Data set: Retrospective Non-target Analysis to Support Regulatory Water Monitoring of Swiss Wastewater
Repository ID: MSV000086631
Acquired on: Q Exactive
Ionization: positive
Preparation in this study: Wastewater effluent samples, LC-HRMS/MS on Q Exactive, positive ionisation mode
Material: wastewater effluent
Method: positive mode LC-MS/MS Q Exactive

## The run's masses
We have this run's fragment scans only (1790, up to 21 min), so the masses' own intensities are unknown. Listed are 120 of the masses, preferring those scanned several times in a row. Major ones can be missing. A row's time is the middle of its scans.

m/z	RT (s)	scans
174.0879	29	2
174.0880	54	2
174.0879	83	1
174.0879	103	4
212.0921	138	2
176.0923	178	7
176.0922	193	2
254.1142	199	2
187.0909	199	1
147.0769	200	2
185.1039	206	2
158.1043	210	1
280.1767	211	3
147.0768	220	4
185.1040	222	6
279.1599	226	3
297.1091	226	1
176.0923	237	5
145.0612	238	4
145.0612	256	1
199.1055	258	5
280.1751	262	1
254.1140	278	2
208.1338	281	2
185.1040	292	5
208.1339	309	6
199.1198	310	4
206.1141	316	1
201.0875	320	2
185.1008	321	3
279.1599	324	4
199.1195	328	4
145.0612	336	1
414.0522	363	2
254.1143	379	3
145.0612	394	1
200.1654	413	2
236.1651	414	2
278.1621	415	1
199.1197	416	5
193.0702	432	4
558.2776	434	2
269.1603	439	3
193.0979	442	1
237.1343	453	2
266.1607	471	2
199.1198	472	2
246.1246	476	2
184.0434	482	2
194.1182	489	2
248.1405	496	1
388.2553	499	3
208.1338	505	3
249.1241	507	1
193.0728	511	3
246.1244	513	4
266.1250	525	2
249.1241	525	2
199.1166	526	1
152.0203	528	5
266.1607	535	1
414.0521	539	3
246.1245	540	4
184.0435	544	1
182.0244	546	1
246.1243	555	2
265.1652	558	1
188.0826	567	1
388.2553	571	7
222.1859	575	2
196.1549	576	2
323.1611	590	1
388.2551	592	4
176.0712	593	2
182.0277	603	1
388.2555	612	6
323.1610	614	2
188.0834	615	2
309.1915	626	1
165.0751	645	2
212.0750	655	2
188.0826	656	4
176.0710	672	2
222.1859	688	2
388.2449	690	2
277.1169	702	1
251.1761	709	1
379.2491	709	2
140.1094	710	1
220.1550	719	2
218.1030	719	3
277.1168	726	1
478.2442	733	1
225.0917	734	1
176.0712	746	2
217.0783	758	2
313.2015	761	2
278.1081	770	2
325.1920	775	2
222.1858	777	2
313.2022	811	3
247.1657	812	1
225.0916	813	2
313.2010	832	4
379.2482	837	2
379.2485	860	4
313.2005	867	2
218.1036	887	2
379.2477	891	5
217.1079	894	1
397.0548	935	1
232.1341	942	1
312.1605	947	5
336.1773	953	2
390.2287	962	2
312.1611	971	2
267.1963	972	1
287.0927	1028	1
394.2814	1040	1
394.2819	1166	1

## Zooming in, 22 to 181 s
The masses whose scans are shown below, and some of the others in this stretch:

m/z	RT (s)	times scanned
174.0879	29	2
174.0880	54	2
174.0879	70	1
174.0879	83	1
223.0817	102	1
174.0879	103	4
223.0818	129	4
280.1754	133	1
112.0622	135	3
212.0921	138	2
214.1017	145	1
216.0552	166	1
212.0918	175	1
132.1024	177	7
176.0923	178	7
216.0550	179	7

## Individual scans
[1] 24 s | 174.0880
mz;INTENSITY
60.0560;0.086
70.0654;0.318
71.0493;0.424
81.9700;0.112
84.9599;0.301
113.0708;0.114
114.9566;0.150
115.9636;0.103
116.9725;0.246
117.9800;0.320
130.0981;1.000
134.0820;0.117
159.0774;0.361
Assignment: Ion formula probably C6H12N3O3+. Estimated probability 0.71.
Peaks: m/z 70.0654 C4H8N+; m/z 71.0493 C4H7O+; m/z 113.0708 C5H9N2O+ (CH3NO2 lost); m/z 130.0981 C5H12N3O+ (CO2 lost); m/z 134.0820 C5H12NO3+ (CN2 lost)
Ranked candidates for C6H11N3O3 [M+H]+: 2-oxoarginine, N=C(N)NCCCC(=O)C(=O)O (33%); not listed (67%)

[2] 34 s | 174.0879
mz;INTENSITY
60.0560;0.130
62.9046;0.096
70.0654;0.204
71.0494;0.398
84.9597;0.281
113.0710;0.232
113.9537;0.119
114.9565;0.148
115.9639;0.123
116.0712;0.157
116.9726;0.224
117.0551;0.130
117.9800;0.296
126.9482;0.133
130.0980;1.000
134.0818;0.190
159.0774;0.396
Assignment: Ion formula probably C6H12N3O3+. Estimated probability 0.71.
Peaks: m/z 70.0654 C4H8N+; m/z 71.0494 C4H7O+; m/z 113.0710 C5H9N2O+ (CH3NO2 lost); m/z 116.0712 C5H10NO2+ (CH2N2O lost); m/z 117.0551 C5H9O3+ (CH3N3 lost); m/z 130.0980 C5H12N3O+ (CO2 lost); m/z 134.0818 C5H12NO3+ (CN2 lost)
Ranked candidates for C6H11N3O3 [M+H]+: 2-oxoarginine, N=C(N)NCCCC(=O)C(=O)O (33%); not listed (67%)

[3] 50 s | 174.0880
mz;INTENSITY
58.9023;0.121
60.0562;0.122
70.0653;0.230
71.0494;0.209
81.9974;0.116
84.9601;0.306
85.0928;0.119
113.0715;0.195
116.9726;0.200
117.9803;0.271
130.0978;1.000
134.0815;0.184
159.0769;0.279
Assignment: Ion formula probably C6H12N3O3+. Estimated probability 0.71.
Peaks: m/z 70.0653 C4H8N+; m/z 71.0494 C4H7O+; m/z 113.0715 C5H9N2O+ (CH3NO2 lost); m/z 130.0978 C5H12N3O+ (CO2 lost); m/z 134.0815 C5H12NO3+ (CN2 lost)
Ranked candidates for C6H11N3O3 [M+H]+: 2-oxoarginine, N=C(N)NCCCC(=O)C(=O)O (33%); not listed (67%)

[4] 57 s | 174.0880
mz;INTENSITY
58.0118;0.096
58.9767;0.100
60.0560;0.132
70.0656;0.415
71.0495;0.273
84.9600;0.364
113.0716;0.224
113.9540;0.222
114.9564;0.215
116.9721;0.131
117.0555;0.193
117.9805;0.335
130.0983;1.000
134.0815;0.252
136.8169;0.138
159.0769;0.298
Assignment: Ion formula probably C6H12N3O3+. Estimated probability 0.71.
Peaks: m/z 70.0656 C4H8N+; m/z 71.0495 C4H7O+; m/z 113.0716 C5H9N2O+ (CH3NO2 lost); m/z 117.0555 C5H9O3+ (CH3N3 lost); m/z 130.0983 C5H12N3O+ (CO2 lost); m/z 134.0815 C5H12NO3+ (CN2 lost)
Ranked candidates for C6H11N3O3 [M+H]+: 2-oxoarginine, N=C(N)NCCCC(=O)C(=O)O (33%); not listed (67%)

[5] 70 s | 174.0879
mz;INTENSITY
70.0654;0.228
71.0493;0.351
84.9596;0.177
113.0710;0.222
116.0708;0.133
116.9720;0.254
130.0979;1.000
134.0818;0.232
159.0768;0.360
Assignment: Ion formula probably C6H12N3O3+. Estimated probability 0.71.
Peaks: m/z 70.0654 C4H8N+; m/z 71.0493 C4H7O+; m/z 113.0710 C5H9N2O+ (CH3NO2 lost); m/z 116.0708 C5H10NO2+ (CH2N2O lost); m/z 130.0979 C5H12N3O+ (CO2 lost); m/z 134.0818 C5H12NO3+ (CN2 lost)
Ranked candidates for C6H11N3O3 [M+H]+: 2-oxoarginine, N=C(N)NCCCC(=O)C(=O)O (33%); not listed (67%)

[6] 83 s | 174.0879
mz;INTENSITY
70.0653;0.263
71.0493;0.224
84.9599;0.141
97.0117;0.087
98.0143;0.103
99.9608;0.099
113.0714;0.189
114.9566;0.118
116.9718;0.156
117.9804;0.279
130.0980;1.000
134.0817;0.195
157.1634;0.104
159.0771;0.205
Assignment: Ion formula probably C6H12N3O3+. Estimated probability 0.71.
Peaks: m/z 70.0653 C4H8N+; m/z 71.0493 C4H7O+; m/z 113.0714 C5H9N2O+ (CH3NO2 lost); m/z 130.0980 C5H12N3O+ (CO2 lost); m/z 134.0817 C5H12NO3+ (CN2 lost)
Ranked candidates for C6H11N3O3 [M+H]+: 2-oxoarginine, N=C(N)NCCCC(=O)C(=O)O (33%); not listed (67%)

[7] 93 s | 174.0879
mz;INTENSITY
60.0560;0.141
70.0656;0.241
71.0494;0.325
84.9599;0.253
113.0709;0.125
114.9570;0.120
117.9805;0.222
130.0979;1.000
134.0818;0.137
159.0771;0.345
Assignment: Ion formula probably C6H12N3O3+. Estimated probability 0.71.
Peaks: m/z 70.0656 C4H8N+; m/z 71.0494 C4H7O+; m/z 113.0709 C5H9N2O+ (CH3NO2 lost); m/z 130.0979 C5H12N3O+ (CO2 lost); m/z 134.0818 C5H12NO3+ (CN2 lost)
Ranked candidates for C6H11N3O3 [M+H]+: 2-oxoarginine, N=C(N)NCCCC(=O)C(=O)O (33%); not listed (67%)

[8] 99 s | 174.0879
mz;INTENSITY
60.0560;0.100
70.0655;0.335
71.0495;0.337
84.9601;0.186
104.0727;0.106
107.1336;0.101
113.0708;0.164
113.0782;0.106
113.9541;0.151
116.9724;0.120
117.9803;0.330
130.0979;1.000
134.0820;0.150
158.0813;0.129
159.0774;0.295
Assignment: Ion formula probably C6H12N3O3+. Estimated probability 0.71.
Peaks: m/z 70.0655 C4H8N+; m/z 71.0495 C4H7O+; m/z 113.0708 C5H9N2O+ (CH3NO2 lost); m/z 130.0979 C5H12N3O+ (CO2 lost); m/z 134.0820 C5H12NO3+ (CN2 lost)
Ranked candidates for C6H11N3O3 [M+H]+: 2-oxoarginine, N=C(N)NCCCC(=O)C(=O)O (33%); not listed (67%)

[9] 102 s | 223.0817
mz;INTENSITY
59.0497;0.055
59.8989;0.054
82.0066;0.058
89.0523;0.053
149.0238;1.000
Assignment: Ion formula probably C8H15O7+.

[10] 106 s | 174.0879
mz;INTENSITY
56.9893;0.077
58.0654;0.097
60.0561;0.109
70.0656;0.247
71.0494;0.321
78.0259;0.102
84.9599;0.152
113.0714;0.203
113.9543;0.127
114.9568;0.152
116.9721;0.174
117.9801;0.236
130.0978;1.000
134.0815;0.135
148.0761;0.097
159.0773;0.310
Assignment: Ion formula probably C6H12N3O3+. Estimated probability 0.71.
Peaks: m/z 58.0654 C3H8N+; m/z 70.0656 C4H8N+; m/z 71.0494 C4H7O+; m/z 113.0714 C5H9N2O+ (CH3NO2 lost); m/z 130.0978 C5H12N3O+ (CO2 lost); m/z 134.0815 C5H12NO3+ (CN2 lost)
Ranked candidates for C6H11N3O3 [M+H]+: 2-oxoarginine, N=C(N)NCCCC(=O)C(=O)O (33%); not listed (67%)

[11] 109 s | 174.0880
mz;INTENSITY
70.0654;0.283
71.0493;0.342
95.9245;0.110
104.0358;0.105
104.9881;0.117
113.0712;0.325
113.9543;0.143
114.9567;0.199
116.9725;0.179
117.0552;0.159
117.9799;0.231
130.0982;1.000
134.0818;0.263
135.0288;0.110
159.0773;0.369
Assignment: Ion formula probably C6H12N3O3+. Estimated probability 0.71.
Peaks: m/z 70.0654 C4H8N+; m/z 71.0493 C4H7O+; m/z 113.0712 C5H9N2O+ (CH3NO2 lost); m/z 117.0552 C5H9O3+ (CH3N3 lost); m/z 130.0982 C5H12N3O+ (CO2 lost); m/z 134.0818 C5H12NO3+ (CN2 lost)
Ranked candidates for C6H11N3O3 [M+H]+: 2-oxoarginine, N=C(N)NCCCC(=O)C(=O)O (33%); not listed (67%)

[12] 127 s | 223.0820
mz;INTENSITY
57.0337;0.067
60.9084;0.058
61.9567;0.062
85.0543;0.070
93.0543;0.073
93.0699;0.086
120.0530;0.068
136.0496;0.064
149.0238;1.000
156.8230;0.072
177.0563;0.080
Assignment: Small ions: 57.0337 C3H5O+. No formula scored well. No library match.

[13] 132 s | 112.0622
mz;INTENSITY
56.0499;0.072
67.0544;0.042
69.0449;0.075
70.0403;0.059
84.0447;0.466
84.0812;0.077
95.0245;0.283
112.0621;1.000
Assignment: Composition C3H6N5+; not identified further.

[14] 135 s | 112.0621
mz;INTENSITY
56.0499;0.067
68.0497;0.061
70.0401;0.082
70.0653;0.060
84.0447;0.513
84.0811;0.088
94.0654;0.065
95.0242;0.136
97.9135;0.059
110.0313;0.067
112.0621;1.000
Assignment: Composition C3H6N5+; not identified further.

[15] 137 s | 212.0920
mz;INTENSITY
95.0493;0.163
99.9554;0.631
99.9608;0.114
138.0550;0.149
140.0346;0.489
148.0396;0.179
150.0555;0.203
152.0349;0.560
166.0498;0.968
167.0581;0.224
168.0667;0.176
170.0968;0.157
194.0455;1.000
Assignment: Composition C10H14NO4+; not identified further. Estimated probability 0.99.
Peaks: m/z 95.0493 C6H7O+; m/z 138.0550 C7H8NO2+ (C3H6O2 lost); m/z 140.0346 C6H6NO3+ (C4H8O lost); m/z 148.0396 C8H6NO2+; m/z 150.0555 C8H8NO2+ (C2H6O2 lost); m/z 152.0349 C7H6NO3+ (C3H8O lost); m/z 166.0498 C8H8NO3+ (C2H6O lost); m/z 167.0581 C8H9NO3+•; m/z 168.0667 C8H10NO3+ (C2H4O lost)

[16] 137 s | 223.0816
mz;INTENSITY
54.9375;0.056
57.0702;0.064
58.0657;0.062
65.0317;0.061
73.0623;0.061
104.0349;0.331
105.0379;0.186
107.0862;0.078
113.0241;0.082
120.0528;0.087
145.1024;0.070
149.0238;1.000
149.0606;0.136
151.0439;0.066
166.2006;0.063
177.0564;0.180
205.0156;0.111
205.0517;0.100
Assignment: Small ions: 104.0349 C3H6NO3+, 58.0657 C3H8N+, 57.0702 C4H9+. No formula scored well. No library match.

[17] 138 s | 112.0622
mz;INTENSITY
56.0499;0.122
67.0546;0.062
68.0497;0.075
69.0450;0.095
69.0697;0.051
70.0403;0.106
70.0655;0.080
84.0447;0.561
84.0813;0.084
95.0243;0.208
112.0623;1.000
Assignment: Composition C3H6N5+; not identified further.

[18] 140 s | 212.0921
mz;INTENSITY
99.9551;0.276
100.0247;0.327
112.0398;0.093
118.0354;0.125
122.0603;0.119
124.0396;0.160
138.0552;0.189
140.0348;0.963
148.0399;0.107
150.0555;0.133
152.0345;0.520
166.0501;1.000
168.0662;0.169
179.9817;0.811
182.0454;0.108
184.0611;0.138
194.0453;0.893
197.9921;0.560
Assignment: Composition C10H14NO4+; not identified further. A better scan would help confirm this. Estimated probability 0.97.
Peaks: m/z 112.0398 C5H6NO2+; m/z 122.0603 C7H8NO+ (C3H6O3 lost); m/z 124.0396 C6H6NO2+ (C4H8O2 lost); m/z 138.0552 C7H8NO2+ (C3H6O2 lost); m/z 140.0348 C6H6NO3+ (C4H8O lost); m/z 148.0399 C8H6NO2+; m/z 150.0555 C8H8NO2+ (C2H6O2 lost); m/z 152.0345 C7H6NO3+ (C3H8O lost); m/z 166.0501 C8H8NO3+ (C2H6O lost); m/z 168.0662 C8H10NO3+ (C2H4O lost); m/z 182.0454 C8H8NO4+ (C2H6 lost); m/z 184.0611 C8H10NO4+ (C2H4 lost)

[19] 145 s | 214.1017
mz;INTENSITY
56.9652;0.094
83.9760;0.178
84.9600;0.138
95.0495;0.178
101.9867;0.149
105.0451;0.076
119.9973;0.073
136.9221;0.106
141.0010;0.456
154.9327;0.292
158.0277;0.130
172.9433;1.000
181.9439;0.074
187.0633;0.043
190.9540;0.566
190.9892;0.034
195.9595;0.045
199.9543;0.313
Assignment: Small ions: 95.0495 C6H7O+. No formula scored well. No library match.

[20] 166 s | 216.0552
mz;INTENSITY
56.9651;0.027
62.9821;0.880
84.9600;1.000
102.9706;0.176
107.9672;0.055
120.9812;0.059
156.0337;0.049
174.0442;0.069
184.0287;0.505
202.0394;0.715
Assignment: Likely calcium adduct ion: CaC7H14NO4+. Estimated probability 0.68.

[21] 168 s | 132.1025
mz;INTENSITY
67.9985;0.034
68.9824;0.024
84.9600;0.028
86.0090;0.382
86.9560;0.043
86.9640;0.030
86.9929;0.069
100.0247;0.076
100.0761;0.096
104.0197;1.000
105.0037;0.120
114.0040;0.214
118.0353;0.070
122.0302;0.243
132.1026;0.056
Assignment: Composition C6H14NO2+; not identified further. Much of the strong signal is not assigned to this ion.

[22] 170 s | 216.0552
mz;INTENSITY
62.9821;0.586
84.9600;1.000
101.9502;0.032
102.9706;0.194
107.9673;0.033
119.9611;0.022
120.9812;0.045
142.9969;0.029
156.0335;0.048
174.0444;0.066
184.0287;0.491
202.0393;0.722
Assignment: Likely calcium adduct ion: CaC7H14NO4+. Estimated probability 0.68.

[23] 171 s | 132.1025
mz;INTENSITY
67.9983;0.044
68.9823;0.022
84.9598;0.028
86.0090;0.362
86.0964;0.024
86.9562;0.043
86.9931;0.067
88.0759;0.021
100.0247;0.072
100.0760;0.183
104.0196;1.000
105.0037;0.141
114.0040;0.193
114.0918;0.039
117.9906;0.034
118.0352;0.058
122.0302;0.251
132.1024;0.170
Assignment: Ion C6H14NO2+, likely [M+H]+ of C6H13NO2; structure open. Much of the strong signal is not assigned to this ion.

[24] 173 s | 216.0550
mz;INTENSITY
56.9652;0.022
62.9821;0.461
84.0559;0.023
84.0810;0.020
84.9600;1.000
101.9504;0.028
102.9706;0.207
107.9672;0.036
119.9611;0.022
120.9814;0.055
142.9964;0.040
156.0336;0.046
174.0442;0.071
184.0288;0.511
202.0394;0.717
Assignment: Likely calcium adduct ion: CaC7H14NO4+. Estimated probability 0.68.

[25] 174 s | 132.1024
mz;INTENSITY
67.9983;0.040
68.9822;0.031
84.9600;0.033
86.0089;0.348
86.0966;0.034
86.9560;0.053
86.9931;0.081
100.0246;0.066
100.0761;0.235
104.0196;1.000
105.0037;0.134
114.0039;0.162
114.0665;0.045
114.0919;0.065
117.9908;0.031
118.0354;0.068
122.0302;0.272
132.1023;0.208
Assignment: Ion C6H14NO2+, likely [M+H]+ of C6H13NO2; structure open. Much of the strong signal is not assigned to this ion.

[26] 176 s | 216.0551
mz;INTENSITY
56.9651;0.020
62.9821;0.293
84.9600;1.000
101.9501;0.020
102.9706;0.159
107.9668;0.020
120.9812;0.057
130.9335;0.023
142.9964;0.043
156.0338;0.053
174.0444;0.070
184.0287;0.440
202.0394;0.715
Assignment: Likely calcium adduct ion: CaC7H14NO4+. Estimated probability 0.68.

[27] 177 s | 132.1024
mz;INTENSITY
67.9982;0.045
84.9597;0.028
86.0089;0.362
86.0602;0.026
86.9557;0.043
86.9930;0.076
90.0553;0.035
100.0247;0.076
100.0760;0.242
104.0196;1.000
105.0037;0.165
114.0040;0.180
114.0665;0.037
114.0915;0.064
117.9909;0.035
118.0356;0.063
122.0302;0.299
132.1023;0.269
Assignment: Ion C6H14NO2+, likely [M+H]+ of C6H13NO2; structure open. Much of the strong signal is not assigned to this ion.

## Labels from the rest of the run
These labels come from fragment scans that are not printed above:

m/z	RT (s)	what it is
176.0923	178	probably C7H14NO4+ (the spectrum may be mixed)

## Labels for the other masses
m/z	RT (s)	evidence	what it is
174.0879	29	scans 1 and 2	tentatively C6H12N3O3+
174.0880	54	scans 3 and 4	tentatively C6H12N3O3+
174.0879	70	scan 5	tentatively C6H12N3O3+
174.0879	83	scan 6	tentatively C6H12N3O3+
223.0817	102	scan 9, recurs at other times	tentatively C8H15O7+ (perhaps background, or a peak's tail)
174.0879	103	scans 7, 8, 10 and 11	tentatively C6H12N3O3+
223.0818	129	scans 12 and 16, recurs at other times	not assigned (perhaps background, or a peak's tail)
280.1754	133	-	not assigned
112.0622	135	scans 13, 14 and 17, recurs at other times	probably C3H6N5+ (perhaps background, or a peak's tail)
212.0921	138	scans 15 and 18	C10H14NO4+
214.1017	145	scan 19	not assigned
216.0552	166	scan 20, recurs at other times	probably a calcium adduct ion (perhaps background, or a peak's tail)
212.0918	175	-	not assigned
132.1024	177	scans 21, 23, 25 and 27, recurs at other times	probably C6H13NO2 [M+H]+ (the spectrum may be mixed) (perhaps background, or a peak's tail)
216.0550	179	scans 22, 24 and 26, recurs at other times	probably a calcium adduct ion (perhaps background, or a peak's tail)